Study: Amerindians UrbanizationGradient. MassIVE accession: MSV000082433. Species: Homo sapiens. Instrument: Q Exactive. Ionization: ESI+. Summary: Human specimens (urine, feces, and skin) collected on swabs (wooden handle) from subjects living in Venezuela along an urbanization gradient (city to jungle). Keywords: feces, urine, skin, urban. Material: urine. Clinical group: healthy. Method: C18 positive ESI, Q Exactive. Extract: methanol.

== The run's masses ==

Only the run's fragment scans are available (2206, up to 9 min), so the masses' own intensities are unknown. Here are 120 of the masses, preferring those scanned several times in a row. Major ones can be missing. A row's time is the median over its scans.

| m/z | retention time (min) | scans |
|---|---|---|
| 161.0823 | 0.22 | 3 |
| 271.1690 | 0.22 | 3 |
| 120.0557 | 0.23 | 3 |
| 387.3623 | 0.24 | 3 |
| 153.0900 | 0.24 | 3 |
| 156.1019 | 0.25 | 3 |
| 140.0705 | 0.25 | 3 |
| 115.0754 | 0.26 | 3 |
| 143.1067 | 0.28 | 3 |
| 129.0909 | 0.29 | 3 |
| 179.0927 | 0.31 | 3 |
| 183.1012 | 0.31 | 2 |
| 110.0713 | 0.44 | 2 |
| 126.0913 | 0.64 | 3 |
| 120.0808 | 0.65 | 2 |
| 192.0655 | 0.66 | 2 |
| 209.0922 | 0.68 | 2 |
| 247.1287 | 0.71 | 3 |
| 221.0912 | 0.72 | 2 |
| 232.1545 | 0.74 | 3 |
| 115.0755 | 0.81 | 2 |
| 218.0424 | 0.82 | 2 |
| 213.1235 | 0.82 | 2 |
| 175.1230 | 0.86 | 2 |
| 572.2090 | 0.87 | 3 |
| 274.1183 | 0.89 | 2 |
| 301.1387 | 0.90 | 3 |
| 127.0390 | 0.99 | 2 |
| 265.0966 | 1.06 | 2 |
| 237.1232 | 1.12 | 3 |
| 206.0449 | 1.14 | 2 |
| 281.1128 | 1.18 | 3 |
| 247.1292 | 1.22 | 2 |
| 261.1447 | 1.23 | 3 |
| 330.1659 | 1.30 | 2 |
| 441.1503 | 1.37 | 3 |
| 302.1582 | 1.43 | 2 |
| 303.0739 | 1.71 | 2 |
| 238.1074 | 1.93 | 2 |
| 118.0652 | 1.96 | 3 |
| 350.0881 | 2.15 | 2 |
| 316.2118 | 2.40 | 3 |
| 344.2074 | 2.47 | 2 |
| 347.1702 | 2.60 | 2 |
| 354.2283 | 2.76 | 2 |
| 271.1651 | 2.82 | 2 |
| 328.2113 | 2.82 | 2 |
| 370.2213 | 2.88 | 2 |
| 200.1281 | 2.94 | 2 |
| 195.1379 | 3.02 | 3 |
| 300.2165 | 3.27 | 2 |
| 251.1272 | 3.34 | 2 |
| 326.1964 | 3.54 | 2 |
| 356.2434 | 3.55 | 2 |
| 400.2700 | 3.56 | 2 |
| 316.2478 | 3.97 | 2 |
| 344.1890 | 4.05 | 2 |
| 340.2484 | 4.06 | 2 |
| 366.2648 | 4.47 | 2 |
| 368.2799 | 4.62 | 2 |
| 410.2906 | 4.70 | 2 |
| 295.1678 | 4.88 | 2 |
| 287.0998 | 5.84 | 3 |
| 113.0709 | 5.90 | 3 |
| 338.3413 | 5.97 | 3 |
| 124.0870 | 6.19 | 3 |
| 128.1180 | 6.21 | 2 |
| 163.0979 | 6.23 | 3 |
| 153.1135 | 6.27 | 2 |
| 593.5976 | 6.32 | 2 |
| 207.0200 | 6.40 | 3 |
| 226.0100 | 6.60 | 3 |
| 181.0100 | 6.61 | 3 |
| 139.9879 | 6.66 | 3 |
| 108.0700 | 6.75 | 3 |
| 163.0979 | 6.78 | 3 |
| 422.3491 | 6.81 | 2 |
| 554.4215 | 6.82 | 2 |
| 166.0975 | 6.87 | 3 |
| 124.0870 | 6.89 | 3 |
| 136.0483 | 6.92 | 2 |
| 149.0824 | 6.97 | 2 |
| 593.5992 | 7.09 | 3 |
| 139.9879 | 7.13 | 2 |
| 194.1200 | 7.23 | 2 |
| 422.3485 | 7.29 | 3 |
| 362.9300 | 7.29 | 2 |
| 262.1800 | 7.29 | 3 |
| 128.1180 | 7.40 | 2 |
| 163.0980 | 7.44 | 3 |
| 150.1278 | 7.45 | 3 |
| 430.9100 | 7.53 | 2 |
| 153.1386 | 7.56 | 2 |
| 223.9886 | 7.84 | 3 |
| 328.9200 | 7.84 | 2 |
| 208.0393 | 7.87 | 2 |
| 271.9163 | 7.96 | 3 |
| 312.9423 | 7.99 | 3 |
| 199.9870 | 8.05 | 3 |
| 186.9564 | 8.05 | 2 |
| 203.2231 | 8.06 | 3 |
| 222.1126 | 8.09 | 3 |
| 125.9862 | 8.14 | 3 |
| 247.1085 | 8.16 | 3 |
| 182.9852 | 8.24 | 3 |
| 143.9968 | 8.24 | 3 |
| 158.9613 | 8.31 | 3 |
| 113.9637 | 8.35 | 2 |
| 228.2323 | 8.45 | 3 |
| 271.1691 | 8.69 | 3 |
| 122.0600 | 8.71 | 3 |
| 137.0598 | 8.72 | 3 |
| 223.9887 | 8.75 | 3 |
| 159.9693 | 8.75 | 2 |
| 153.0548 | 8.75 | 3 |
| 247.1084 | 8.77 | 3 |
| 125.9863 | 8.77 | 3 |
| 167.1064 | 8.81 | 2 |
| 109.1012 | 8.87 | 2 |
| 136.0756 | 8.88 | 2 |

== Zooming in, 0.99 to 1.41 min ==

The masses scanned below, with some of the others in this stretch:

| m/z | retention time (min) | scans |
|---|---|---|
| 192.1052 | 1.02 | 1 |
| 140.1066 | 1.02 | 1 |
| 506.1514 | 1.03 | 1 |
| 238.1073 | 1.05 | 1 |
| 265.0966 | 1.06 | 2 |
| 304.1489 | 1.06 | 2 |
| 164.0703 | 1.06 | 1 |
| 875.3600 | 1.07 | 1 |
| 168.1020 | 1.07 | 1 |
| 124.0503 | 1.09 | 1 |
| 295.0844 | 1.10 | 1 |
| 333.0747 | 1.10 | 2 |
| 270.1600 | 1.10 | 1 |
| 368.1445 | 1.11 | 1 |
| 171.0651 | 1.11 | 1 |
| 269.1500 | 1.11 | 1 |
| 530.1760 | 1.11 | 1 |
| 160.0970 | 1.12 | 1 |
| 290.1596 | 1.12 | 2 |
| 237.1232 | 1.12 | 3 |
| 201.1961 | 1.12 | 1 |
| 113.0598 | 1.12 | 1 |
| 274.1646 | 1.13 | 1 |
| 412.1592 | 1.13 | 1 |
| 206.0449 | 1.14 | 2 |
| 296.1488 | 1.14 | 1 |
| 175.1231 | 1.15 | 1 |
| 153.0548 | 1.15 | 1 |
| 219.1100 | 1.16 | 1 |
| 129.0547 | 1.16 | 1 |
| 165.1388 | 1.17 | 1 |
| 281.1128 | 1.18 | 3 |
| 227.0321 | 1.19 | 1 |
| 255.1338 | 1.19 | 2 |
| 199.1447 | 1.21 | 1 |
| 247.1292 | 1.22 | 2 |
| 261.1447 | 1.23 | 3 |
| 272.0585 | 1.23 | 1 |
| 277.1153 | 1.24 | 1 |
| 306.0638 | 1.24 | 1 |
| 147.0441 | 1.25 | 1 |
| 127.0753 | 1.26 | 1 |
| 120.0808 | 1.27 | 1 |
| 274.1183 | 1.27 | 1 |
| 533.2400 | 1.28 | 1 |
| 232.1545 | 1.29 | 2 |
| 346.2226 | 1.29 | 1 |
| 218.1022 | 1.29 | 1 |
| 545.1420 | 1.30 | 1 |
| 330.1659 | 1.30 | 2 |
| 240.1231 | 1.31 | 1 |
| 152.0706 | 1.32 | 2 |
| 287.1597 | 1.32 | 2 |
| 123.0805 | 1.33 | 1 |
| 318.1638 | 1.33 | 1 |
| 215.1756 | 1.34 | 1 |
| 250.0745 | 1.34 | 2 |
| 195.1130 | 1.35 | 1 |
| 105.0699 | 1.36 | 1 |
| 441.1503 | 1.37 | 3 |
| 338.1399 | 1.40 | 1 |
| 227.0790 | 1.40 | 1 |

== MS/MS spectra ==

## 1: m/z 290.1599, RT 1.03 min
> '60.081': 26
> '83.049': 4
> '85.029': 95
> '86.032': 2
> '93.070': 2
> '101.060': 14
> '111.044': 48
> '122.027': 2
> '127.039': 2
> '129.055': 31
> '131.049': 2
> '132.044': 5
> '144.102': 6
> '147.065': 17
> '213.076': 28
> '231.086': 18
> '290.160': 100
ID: CAR 6:1;O2, C13H23NO6, [M+H]+ (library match). The places of the oxygens and of any double bond are not determined.
Peak assignments: 290.160 C13H24NO6+ precursor; 231.086 C10H15O6+ (C3H9N lost); 213.076 C10H13O5+; 144.102 C7H14NO2+; 129.055 C6H9O3+; 111.044 C6H7O2+; 101.060 C5H9O2+; 85.029 C4H5O2+; 83.049 C5H7O+; 60.081 C3H10N+

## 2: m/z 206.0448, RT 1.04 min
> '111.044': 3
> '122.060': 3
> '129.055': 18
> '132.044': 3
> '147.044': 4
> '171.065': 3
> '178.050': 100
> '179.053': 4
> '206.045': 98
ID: [M+H]+ of C10H7NO4; best candidate, uncertain: xanthurenic acid, O=C(O)c1cc(O)c2cccc(O)c2n1. (p = 0.56).
Peak assignments: 206.045 C10H8NO4+ precursor; 178.050 C9H8NO3+ (CO lost); 147.044 C9H7O2+ (CHNO2 lost)
Structure candidates for C10H7NO4 [M+H]+, most likely first: 56% xanthurenic acid, O=C(O)c1cc(O)c2cccc(O)c2n1; 5% 6-hydroxykynurenic acid, O=C(O)c1cc(=O)c2cc(O)ccc2[nH]1; 39% other

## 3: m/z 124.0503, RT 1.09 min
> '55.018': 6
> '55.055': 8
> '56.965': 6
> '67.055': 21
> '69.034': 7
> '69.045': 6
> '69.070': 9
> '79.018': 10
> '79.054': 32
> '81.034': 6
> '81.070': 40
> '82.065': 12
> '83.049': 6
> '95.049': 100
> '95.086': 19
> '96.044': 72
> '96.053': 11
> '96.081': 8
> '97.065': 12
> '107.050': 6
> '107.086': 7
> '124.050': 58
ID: Ion formula C5H6N3O+; adduct and structure open. Possibly formed in the source.

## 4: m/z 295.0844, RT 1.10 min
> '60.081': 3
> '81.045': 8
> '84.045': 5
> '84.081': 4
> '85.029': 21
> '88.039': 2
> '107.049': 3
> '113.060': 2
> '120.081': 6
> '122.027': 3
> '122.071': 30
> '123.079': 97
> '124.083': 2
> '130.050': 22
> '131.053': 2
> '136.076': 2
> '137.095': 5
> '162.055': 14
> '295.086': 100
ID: Best ion formula, uncertain: C12H15N4O3S+. (p = 0.72).
Peak assignments: 295.086 C12H15N4O3S+ precursor; 162.055 C9H8NO2+; 130.050 C5H8NO3+; 123.079 C6H9N3+•; 122.071 C6H8N3+; 120.081 C8H10N+; 85.029 C4H5O2+; 84.081 C5H10N+; 84.045 C4H6NO+; 81.045 C4H5N2+
Structure candidates for C12H14N4O3S [M+H]+, most likely first: 13% Cc1ncc(Cn2c(C)c(CC(=O)O)sc2=O)c(N)n1 (in silico); 87% other

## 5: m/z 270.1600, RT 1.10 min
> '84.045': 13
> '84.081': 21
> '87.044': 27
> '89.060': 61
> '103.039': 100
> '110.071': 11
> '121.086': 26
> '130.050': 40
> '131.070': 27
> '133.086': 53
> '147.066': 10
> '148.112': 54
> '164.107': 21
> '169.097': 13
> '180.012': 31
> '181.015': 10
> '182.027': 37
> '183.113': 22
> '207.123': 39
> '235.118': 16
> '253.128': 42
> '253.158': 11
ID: Low-mass fragments fit 164.107 C10H14NO+, 148.112 C10H14N+, 110.071 C5H8N3+, 89.060 C4H9O2+, 84.081 C5H10N+, 84.045 C4H6NO+. Possible markers: 89.060 (polyethylene glycol unit), 84.081 (lysine or pipecolate immonium).

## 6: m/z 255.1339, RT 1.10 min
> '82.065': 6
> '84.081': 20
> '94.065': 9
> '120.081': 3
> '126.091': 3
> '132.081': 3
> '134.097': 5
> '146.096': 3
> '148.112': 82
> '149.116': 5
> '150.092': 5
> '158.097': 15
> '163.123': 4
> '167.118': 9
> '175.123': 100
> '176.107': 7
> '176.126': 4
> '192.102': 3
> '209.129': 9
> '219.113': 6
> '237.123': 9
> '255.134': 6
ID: [M+H]+ of C12H18N2O4; best candidate, uncertain: pyrraline, NC(CCCCn1c(C=O)ccc1CO)C(=O)O. (p = 0.69). Class: Carboxylic acids and derivatives.
Peak assignments: 255.134 C12H19N2O4+ precursor; 237.123 C12H17N2O3+ (H2O lost); 219.113 C12H15N2O2+ (2 H2O lost); 209.129 C11H17N2O2+ (CH2O2 lost); 176.107 C11H14NO+ (CH5NO3 lost); 175.123 C11H15N2+ (CH4O4 lost); 167.118 C9H15N2O+ (C3H4O3 lost); 158.097 C11H12N+; 150.092 C9H12NO+; 148.112 C10H14N+; 134.097 C9H12N+; 94.065 C6H8N+; 84.081 C5H10N+; 82.065 C5H8N+
Structure candidates for C12H18N2O4 [M+H]+, most likely first: 69% pyrraline, NC(CCCCn1c(C=O)ccc1CO)C(=O)O; 4% NC(CCCCc1cc(CO)[nH]c1C=O)C(=O)O; 27% other

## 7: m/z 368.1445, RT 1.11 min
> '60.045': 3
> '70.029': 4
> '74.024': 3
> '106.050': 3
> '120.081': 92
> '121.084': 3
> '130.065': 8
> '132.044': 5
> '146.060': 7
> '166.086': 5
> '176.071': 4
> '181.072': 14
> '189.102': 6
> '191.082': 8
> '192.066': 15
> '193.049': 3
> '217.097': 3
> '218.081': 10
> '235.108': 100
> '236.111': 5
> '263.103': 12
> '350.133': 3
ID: Tentatively Asp-Phe-Ser, NC(CC(=O)O)C(=O)NC(Cc1ccccc1)C(=O)NC(CO)C(=O)O or a related isomer (C16H21N3O7, [M+H]+). (p = 0.52).
Peak assignments: 263.103 C13H15N2O4+; 235.108 C12H15N2O3+; 218.081 C12H12NO3+; 192.066 C10H10NO3+; 191.082 C10H11N2O2+; 189.102 C11H13N2O+; 166.086 C9H12NO2+; 146.060 C9H8NO+; 132.044 C8H6NO+; 130.065 C9H8N+; 120.081 C8H10N+
Structure candidates for C16H21N3O7 [M+H]+, most likely first: 24% Asp-Phe-Ser, NC(CC(=O)O)C(=O)NC(Cc1ccccc1)C(=O)NC(CO)C(=O)O; 5% NC(CC(=O)NC(Cc1ccccc1)C(=O)NC(CO)C(=O)O)C(=O)O (in silico); 71% other

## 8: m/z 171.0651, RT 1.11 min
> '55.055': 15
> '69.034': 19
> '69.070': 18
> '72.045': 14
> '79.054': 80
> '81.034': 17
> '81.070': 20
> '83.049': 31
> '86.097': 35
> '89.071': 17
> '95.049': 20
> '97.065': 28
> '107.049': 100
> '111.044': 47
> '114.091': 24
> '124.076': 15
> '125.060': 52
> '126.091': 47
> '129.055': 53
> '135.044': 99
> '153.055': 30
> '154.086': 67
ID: Mass differences fit 2 H2O to 135.044, C2H2O to 129.055, CH2O2 to 125.060, CH2O2 + H2O to 107.049. Low-mass fragments fit 153.055 C8H9O3+, 129.055 C6H9O3+, 125.060 C7H9O2+, 111.044 C6H7O2+, 107.049 C7H7O+, 97.065 C6H9O+, 95.049 C6H7O+, 89.071 C3H9N2O+, 83.049 C5H7O+, 81.070 C6H9+, 81.034 C5H5O+, 79.054 C6H7+, 69.070 C5H9+, 69.034 C4H5O+, 55.055 C4H7+.

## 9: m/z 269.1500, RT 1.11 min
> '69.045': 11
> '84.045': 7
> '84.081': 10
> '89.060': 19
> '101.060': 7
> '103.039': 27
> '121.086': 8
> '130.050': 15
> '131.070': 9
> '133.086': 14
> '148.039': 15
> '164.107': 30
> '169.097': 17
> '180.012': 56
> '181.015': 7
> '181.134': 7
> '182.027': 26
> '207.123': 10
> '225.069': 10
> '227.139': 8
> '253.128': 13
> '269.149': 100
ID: Best ion formula, uncertain: C13H21N2O4+. A better scan would help confirm this. (p = 0.83).
Peak assignments: 269.149 C13H21N2O4+ precursor; 227.139 C11H19N2O3+ (C2H2O lost); 181.134 C10H17N2O+ (C3H4O3 lost); 169.097 C8H13N2O2+; 164.107 C10H14NO+; 133.086 C6H13O3+; 131.070 C6H11O3+; 130.050 C5H8NO3+; 121.086 C5H13O3+; 103.039 C4H7O3+; 101.060 C5H9O2+; 89.060 C4H9O2+; 84.081 C5H10N+; 84.045 C4H6NO+; 69.045 C3H5N2+

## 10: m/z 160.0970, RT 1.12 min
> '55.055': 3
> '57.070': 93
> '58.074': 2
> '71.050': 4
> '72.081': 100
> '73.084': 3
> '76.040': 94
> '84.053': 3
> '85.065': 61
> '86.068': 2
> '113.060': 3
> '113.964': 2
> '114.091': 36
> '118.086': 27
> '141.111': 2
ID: C7H14NO3+; most likely C7H13NO3 as [M+H]+. No structure assigned. (p = 0.99).
Peak assignments: 118.086 C5H12NO2+ (C2H2O lost); 114.091 C6H12NO+ (CH2O2 lost); 85.065 C5H9O+ (C2H5NO2 lost); 76.040 C2H6NO2+ (C5H8O lost); 72.081 C4H10N+ (C3H4O3 lost); 57.070 C4H9+
Structure candidates for C7H13NO3 [M+H]+, most likely first: 18% Gly-C5:0, CCCCC(=O)NCC(=O)O; 8% Isovalerylglycine, CC(C)CC(=O)NCC(=O)O; 74% other

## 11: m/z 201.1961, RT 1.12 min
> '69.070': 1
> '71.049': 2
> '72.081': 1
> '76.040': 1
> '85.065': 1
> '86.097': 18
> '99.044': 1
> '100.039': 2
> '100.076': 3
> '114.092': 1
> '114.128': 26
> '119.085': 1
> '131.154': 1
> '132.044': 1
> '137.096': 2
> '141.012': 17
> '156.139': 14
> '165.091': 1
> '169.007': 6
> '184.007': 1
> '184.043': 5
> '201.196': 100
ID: C11H25N2O+; most likely C11H24N2O as [M+H]+. No structure assigned. (p = 0.98).
Peak assignments: 201.196 C11H25N2O+ precursor; 156.139 C9H18NO+ (C2H7N lost); 131.154 C7H19N2+ (C4H6O lost); 114.128 C7H16N+ (C4H9NO lost); 100.076 C5H10NO+; 86.097 C5H12N+; 85.065 C5H9O+; 71.049 C4H7O+; 69.070 C5H9+
Structure candidates for C11H24N2O [M+H]+, most likely first: 17% CCCC(=O)NCCCCCNCC (in silico); 5% N-[5-(ethylamino)pentyl]-2-methylpropanamide, CCNCCCCCNC(=O)C(C)C; 4% N-[5-(dimethylamino)pentyl]butanamide, CCCC(=O)NCCCCCN(C)C; 74% other

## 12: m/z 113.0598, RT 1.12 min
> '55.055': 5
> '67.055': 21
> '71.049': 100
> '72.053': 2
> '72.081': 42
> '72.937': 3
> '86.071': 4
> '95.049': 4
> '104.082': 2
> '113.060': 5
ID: Ion formula C6H9O2+; adduct and structure open. Possibly formed in the source. (p = 1.00).
Peak assignments: 113.060 C6H9O2+ precursor; 71.049 C4H7O+ (C2H2O lost); 67.055 C5H7+ (CH2O2 lost); 55.055 C4H7+ (C2H2O2 lost)

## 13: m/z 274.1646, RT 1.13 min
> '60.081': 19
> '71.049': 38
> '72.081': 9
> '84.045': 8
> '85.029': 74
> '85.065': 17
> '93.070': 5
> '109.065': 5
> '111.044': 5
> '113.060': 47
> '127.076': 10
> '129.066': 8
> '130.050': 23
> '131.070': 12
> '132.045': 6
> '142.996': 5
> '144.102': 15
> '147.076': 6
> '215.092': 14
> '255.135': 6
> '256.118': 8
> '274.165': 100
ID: [M+H]+ of CAR 6:1;O, C13H23NO5 (rule-based lipid annotation).
Peak assignments: 274.165 C13H24NO5+ precursor; 215.092 C10H15O5+ (C3H9N lost); 144.102 C7H14NO2+; 132.045 C8H6NO+; 131.070 C6H11O3+; 130.050 C5H8NO3+; 127.076 C7H11O2+; 113.060 C6H9O2+; 111.044 C6H7O2+; 109.065 C7H9O+; 93.070 C7H9+; 85.065 C5H9O+; 85.029 C4H5O2+; 84.045 C4H6NO+; 72.081 C4H10N+; 71.049 C4H7O+; 60.081 C3H10N+

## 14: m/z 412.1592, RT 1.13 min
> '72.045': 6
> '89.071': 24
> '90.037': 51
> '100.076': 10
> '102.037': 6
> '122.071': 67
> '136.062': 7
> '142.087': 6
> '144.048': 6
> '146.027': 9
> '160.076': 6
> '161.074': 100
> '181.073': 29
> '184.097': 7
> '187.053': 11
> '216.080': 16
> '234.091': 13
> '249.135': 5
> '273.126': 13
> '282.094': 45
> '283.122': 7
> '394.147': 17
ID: Low-mass fragments fit 142.087 C7H12NO2+, 122.071 C6H8N3+, 89.071 C3H9N2O+, 72.045 C3H6NO+.

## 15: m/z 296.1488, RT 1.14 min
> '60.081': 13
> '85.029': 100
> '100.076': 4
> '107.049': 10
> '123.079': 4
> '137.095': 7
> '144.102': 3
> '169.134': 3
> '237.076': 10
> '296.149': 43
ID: Ion formula C15H22NO5+; adduct and structure open. (p = 1.00).
Peak assignments: 296.149 C15H22NO5+ precursor; 237.076 C12H13O5+ (C3H9N lost); 107.049 C7H7O+; 100.076 C5H10NO+; 85.029 C4H5O2+; 60.081 C3H10N+
Structure candidates for C15H21NO5 [M+H]+, most likely first: 28% 4-hydroxyphenylacetoylcarnitine, C[N+](C)(C)CC(CC(=O)[O-])OC(=O)Cc1ccc(O)cc1; 3% C[N+](C)(C)CC(CC(=O)[O-])OC(=O)Cc1cccc(O)c1 (in silico); 69% other

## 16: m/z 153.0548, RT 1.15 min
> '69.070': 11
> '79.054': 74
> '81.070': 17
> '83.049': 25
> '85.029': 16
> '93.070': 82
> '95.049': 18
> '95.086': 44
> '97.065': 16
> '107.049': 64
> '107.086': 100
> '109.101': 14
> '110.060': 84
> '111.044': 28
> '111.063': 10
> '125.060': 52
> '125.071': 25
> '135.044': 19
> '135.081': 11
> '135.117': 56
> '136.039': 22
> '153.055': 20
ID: C8H9O3+; most likely C8H8O3 as [M+H]+. No structure assigned. (p = 0.89).
Peak assignments: 153.055 C8H9O3+ precursor; 135.044 C8H7O2+ (H2O lost); 125.060 C7H9O2+ (CO lost); 111.044 C6H7O2+ (C2H2O lost); 107.049 C7H7O+ (CH2O2 lost); 97.065 C6H9O+ (C2O2 lost); 95.049 C6H7O+ (C2H2O2 lost); 85.029 C4H5O2+ (C4H4O lost); 83.049 C5H7O+ (C3H2O2 lost); 81.070 C6H9+ (C2O3 lost); 79.054 C6H7+ (C2H2O3 lost); 69.070 C5H9+ (C3O3 lost)
Structure candidates for C8H8O3 [M+H]+, most likely first: 6% 6,8a-dihydro-4aH-pyrano[3,2-b]pyran-2-one, O=C1C=CC2OCC=CC2O1; 6% CC1OC1C=C1C=CC(=O)O1 (in silico); 3% 5-[(E)-4-hydroxybut-2-enylidene]furan-2-one, O=C1C=CC(=CC=CCO)O1; 85% other

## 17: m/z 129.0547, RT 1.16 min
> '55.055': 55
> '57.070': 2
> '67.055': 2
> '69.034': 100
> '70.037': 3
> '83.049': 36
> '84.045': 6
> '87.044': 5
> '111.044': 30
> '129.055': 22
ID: Ion formula C6H9O3+; adduct and structure open. Possibly formed in the source. (p = 1.00).
Peak assignments: 129.055 C6H9O3+ precursor; 111.044 C6H7O2+ (H2O lost); 87.044 C4H7O2+ (C2H2O lost); 83.049 C5H7O+ (CH2O2 lost); 69.034 C4H5O+ (C2H4O2 lost); 55.055 C4H7+ (C2H2O3 lost)

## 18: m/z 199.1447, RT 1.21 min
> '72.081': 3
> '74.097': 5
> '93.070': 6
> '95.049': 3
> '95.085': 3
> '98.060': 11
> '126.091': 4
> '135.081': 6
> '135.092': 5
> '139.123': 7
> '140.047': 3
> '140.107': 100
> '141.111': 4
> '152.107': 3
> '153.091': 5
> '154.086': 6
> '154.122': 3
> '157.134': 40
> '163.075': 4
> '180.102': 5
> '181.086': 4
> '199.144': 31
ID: Ion formula C10H19N2O2+; adduct and structure open. (p = 0.99).
Peak assignments: 199.144 C10H19N2O2+ precursor; 157.134 C8H17N2O+ (C2H2O lost); 154.086 C8H12NO2+ (C2H7N lost); 153.091 C9H13O2+ (CH6N2 lost); 140.107 C8H14NO+ (C2H5NO lost); 139.123 C8H15N2+ (C2H4O2 lost); 135.092 C8H11N2+; 135.081 C9H11O+; 126.091 C7H12NO+ (C3H7NO lost); 98.060 C5H8NO+; 93.070 C7H9+; 74.097 C4H12N+

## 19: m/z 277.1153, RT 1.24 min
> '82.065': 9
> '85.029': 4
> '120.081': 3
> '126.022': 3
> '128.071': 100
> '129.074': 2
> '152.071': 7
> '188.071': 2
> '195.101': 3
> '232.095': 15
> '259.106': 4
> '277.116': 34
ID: Elutes with scan 6, and the two masses fit one molecule, C12H18N2O4, as [M+H]+ there and [M+Na]+ here. That would make the ion C12H18N2NaO4+.
Peak assignments: 277.116 C12H18N2NaO4+ precursor; 232.095 C11H15NNaO3+ (CH3NO lost); 152.071 C8H10NO2+; 128.071 C6H10NO2+; 82.065 C5H8N+

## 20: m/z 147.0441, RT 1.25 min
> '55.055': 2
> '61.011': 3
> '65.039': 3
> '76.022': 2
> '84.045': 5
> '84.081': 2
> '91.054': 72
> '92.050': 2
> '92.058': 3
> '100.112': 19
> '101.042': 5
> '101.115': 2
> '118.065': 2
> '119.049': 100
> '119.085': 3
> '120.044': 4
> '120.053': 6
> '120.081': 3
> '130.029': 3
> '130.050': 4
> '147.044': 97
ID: Ion formula C9H7O2+; adduct and structure open. (p = 1.00).
Peak assignments: 147.044 C9H7O2+ precursor; 119.049 C8H7O+ (CO lost); 91.054 C7H7+ (C2O2 lost)

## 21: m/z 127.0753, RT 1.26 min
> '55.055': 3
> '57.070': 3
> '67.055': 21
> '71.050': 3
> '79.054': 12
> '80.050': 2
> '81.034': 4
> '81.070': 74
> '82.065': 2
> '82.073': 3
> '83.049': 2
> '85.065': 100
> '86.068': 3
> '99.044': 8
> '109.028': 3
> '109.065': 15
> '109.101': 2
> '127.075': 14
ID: Ion formula C7H11O2+; adduct and structure open. (p = 1.00).
Peak assignments: 127.075 C7H11O2+ precursor; 109.065 C7H9O+ (H2O lost); 99.044 C5H7O2+ (C2H4 lost); 85.065 C5H9O+ (C2H2O lost); 81.070 C6H9+ (CH2O2 lost); 81.034 C5H5O+ (C2H6O lost); 79.054 C6H7+ (CH4O2 lost); 67.055 C5H7+ (C2H4O2 lost)

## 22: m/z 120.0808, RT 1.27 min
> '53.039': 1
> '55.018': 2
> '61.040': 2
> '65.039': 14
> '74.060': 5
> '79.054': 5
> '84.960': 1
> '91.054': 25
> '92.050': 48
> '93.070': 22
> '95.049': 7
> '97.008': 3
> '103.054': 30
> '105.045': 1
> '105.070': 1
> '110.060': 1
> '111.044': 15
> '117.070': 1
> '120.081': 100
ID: Ion formula C8H10N+; adduct and structure open. (p = 1.00).
Peak assignments: 120.081 C8H10N+ precursor; 103.054 C8H7+ (NH3 lost); 93.070 C7H9+ (HCN lost); 92.050 C6H6N+ (C2H4 lost); 91.054 C7H7+ (CH3N lost); 79.054 C6H7+ (C2H3N lost); 65.039 C5H5+ (C3H5N lost)

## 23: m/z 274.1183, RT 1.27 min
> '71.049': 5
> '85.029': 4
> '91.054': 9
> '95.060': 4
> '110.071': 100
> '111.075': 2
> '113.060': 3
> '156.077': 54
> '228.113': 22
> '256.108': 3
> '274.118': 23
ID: Level 2: C14H15N3O3 | [M+H]+ | O=C(Cc1ccccc1)NC(Cc1cnc[nH]1)C(=O)O.
Peak assignments: 274.118 C14H16N3O3+ precursor; 256.108 C14H14N3O2+ (H2O lost); 228.113 C13H14N3O+ (CH2O2 lost); 156.077 C6H10N3O2+ (*NC(Cc1cnc[nH]1)C(=O)O); 110.071 C5H8N3+ histidine immonium; 95.060 C5H7N2+; 91.054 C7H7+ benzyl/tropylium

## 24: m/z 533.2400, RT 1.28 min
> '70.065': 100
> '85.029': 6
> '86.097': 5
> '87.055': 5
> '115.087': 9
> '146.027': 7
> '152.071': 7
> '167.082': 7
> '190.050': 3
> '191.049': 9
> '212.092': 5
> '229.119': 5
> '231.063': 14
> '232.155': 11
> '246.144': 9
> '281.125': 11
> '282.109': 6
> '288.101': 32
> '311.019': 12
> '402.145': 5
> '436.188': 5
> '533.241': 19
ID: C21H37N6O8S+; most likely C21H36N6O8S as [M+H]+. No structure assigned. (p = 0.96).
Peak assignments: 533.241 C21H37N6O8S+ precursor; 402.145 C15H24N5O6S+; 282.109 C12H16N3O5+; 281.125 C12H17N4O4+; 246.144 C10H20N3O4+; 231.063 C9H7N6O2+; 212.092 C10H14NO4+; 167.082 C8H11N2O2+; 152.071 C8H10NO2+; 146.027 C5H8NO2S+; 115.087 C5H11N2O+; 87.055 C3H7N2O+; 86.097 C5H12N+; 85.029 C4H5O2+; 70.065 C4H8N+

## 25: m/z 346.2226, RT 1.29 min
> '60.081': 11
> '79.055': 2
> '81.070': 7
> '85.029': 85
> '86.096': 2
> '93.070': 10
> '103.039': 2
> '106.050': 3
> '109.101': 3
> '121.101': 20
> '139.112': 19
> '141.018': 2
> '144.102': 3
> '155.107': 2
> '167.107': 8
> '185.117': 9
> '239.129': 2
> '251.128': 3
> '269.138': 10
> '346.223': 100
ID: Lipid: CAR 10:1;O2 (C17H31NO6, [M+H]+). Only the carbons, unsaturation and extra oxygens of the chain are known.
Peak assignments: 346.223 C17H32NO6+ precursor; 269.138 C14H21O5+; 251.128 C14H19O4+; 185.117 C10H17O3+; 167.107 C10H15O2+; 139.112 C9H15O+; 121.101 C9H13+; 93.070 C7H9+; 85.029 C4H5O2+; 81.070 C6H9+; 60.081 C3H10N+

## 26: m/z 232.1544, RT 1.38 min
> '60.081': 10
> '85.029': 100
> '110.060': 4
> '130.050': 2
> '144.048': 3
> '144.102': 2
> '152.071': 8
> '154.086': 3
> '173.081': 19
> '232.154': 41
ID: CAR 4:0, C11H22NO4, [M]+ (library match).
Peak assignments: 232.154 C11H22NO4+ precursor; 173.081 C8H13O4+ (C3H9N lost); 144.102 C7H14NO2+ (C4H8O2 lost); 85.029 C4H5O2+; 60.081 C3H10N+

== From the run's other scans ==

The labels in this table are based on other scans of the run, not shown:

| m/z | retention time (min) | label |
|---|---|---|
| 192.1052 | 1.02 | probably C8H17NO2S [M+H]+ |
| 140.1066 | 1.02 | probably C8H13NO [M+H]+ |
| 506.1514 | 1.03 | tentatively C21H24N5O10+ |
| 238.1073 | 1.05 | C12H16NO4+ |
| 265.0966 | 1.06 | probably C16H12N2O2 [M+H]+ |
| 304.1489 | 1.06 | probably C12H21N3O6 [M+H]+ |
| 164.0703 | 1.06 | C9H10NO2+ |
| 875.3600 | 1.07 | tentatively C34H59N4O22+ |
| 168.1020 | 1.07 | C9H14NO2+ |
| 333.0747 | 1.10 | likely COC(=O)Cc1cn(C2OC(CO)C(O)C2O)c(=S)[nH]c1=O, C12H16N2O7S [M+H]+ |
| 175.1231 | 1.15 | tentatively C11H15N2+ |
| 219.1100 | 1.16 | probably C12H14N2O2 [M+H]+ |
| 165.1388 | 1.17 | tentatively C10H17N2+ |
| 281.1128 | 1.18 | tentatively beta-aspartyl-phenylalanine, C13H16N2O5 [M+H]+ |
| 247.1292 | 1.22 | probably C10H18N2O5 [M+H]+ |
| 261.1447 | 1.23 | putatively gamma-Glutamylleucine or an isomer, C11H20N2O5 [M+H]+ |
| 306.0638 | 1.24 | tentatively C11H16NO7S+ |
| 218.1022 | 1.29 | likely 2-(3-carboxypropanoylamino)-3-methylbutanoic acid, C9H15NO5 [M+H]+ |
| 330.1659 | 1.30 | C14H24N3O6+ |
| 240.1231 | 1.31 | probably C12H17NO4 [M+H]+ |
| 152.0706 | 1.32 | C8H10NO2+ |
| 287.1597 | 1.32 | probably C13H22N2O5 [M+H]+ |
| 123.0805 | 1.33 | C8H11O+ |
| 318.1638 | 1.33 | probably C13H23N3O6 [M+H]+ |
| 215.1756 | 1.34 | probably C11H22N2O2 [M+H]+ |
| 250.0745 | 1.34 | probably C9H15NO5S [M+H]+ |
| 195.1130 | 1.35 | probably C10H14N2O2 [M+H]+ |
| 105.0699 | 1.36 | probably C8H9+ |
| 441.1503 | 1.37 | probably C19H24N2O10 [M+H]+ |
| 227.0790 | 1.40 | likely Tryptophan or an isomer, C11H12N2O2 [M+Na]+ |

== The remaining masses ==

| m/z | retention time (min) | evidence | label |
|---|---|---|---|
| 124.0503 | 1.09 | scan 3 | probably C5H6N3O+ |
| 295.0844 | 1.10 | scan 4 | tentatively C12H15N4O3S+ |
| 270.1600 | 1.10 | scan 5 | unknown |
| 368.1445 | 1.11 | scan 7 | tentatively Asp-Phe-Ser or an isomer, C16H21N3O7 [M+H]+ |
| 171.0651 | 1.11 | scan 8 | unknown |
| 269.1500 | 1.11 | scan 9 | tentatively C13H21N2O4+ |
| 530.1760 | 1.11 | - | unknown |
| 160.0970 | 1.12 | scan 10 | probably C7H13NO3 [M+H]+ |
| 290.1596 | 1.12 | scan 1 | putatively CAR 6:1;O2, C13H23NO6 [M+H]+ |
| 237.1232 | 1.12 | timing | probably [M+H-H2O]+ of the molecule that gives 255.1338 (tentatively pyrraline) |
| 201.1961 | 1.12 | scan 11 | probably C11H24N2O [M+H]+ |
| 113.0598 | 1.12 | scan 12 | C6H9O2+ |
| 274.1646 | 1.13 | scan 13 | CAR 6:1;O, C13H23NO5 [M+H]+ |
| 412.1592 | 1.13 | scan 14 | unknown |
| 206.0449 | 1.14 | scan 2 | tentatively xanthurenic acid, C10H7NO4 [M+H]+ |
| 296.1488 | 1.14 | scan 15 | C15H22NO5+ |
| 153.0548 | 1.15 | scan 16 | probably C8H8O3 [M+H]+ |
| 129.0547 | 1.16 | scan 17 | C6H9O3+ |
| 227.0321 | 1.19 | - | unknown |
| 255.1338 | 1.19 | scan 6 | tentatively pyrraline, C12H18N2O4 [M+H]+ |
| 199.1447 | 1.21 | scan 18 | C10H19N2O2+ |
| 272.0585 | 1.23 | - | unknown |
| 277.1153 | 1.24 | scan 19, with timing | probably [M+Na]+ of the molecule that gives 255.1338 (tentatively pyrraline) |
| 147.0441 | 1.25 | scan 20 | C9H7O2+ |
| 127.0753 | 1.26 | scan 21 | C7H11O2+ |
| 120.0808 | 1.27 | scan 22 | C8H10N+ |
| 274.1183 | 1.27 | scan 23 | putatively O=C(Cc1ccccc1)NC(Cc1cnc[nH]1)C(=O)O, C14H15N3O3 [M+H]+ |
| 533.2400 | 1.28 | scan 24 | probably C21H36N6O8S [M+H]+ |
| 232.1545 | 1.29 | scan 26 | putatively CAR 4:0, C11H22NO4 [M]+ |
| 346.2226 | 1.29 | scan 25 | CAR 10:1;O2, C17H31NO6 [M+H]+ |
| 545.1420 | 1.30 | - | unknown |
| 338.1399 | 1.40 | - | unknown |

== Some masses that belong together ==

- At 1.19 min, 3 masses probably come from one molecule, tentatively pyrraline (C12H18N2O4): 255.1338 [M+H]+, 277.1153 [M+Na]+ and 237.1232 [M+H-H2O]+.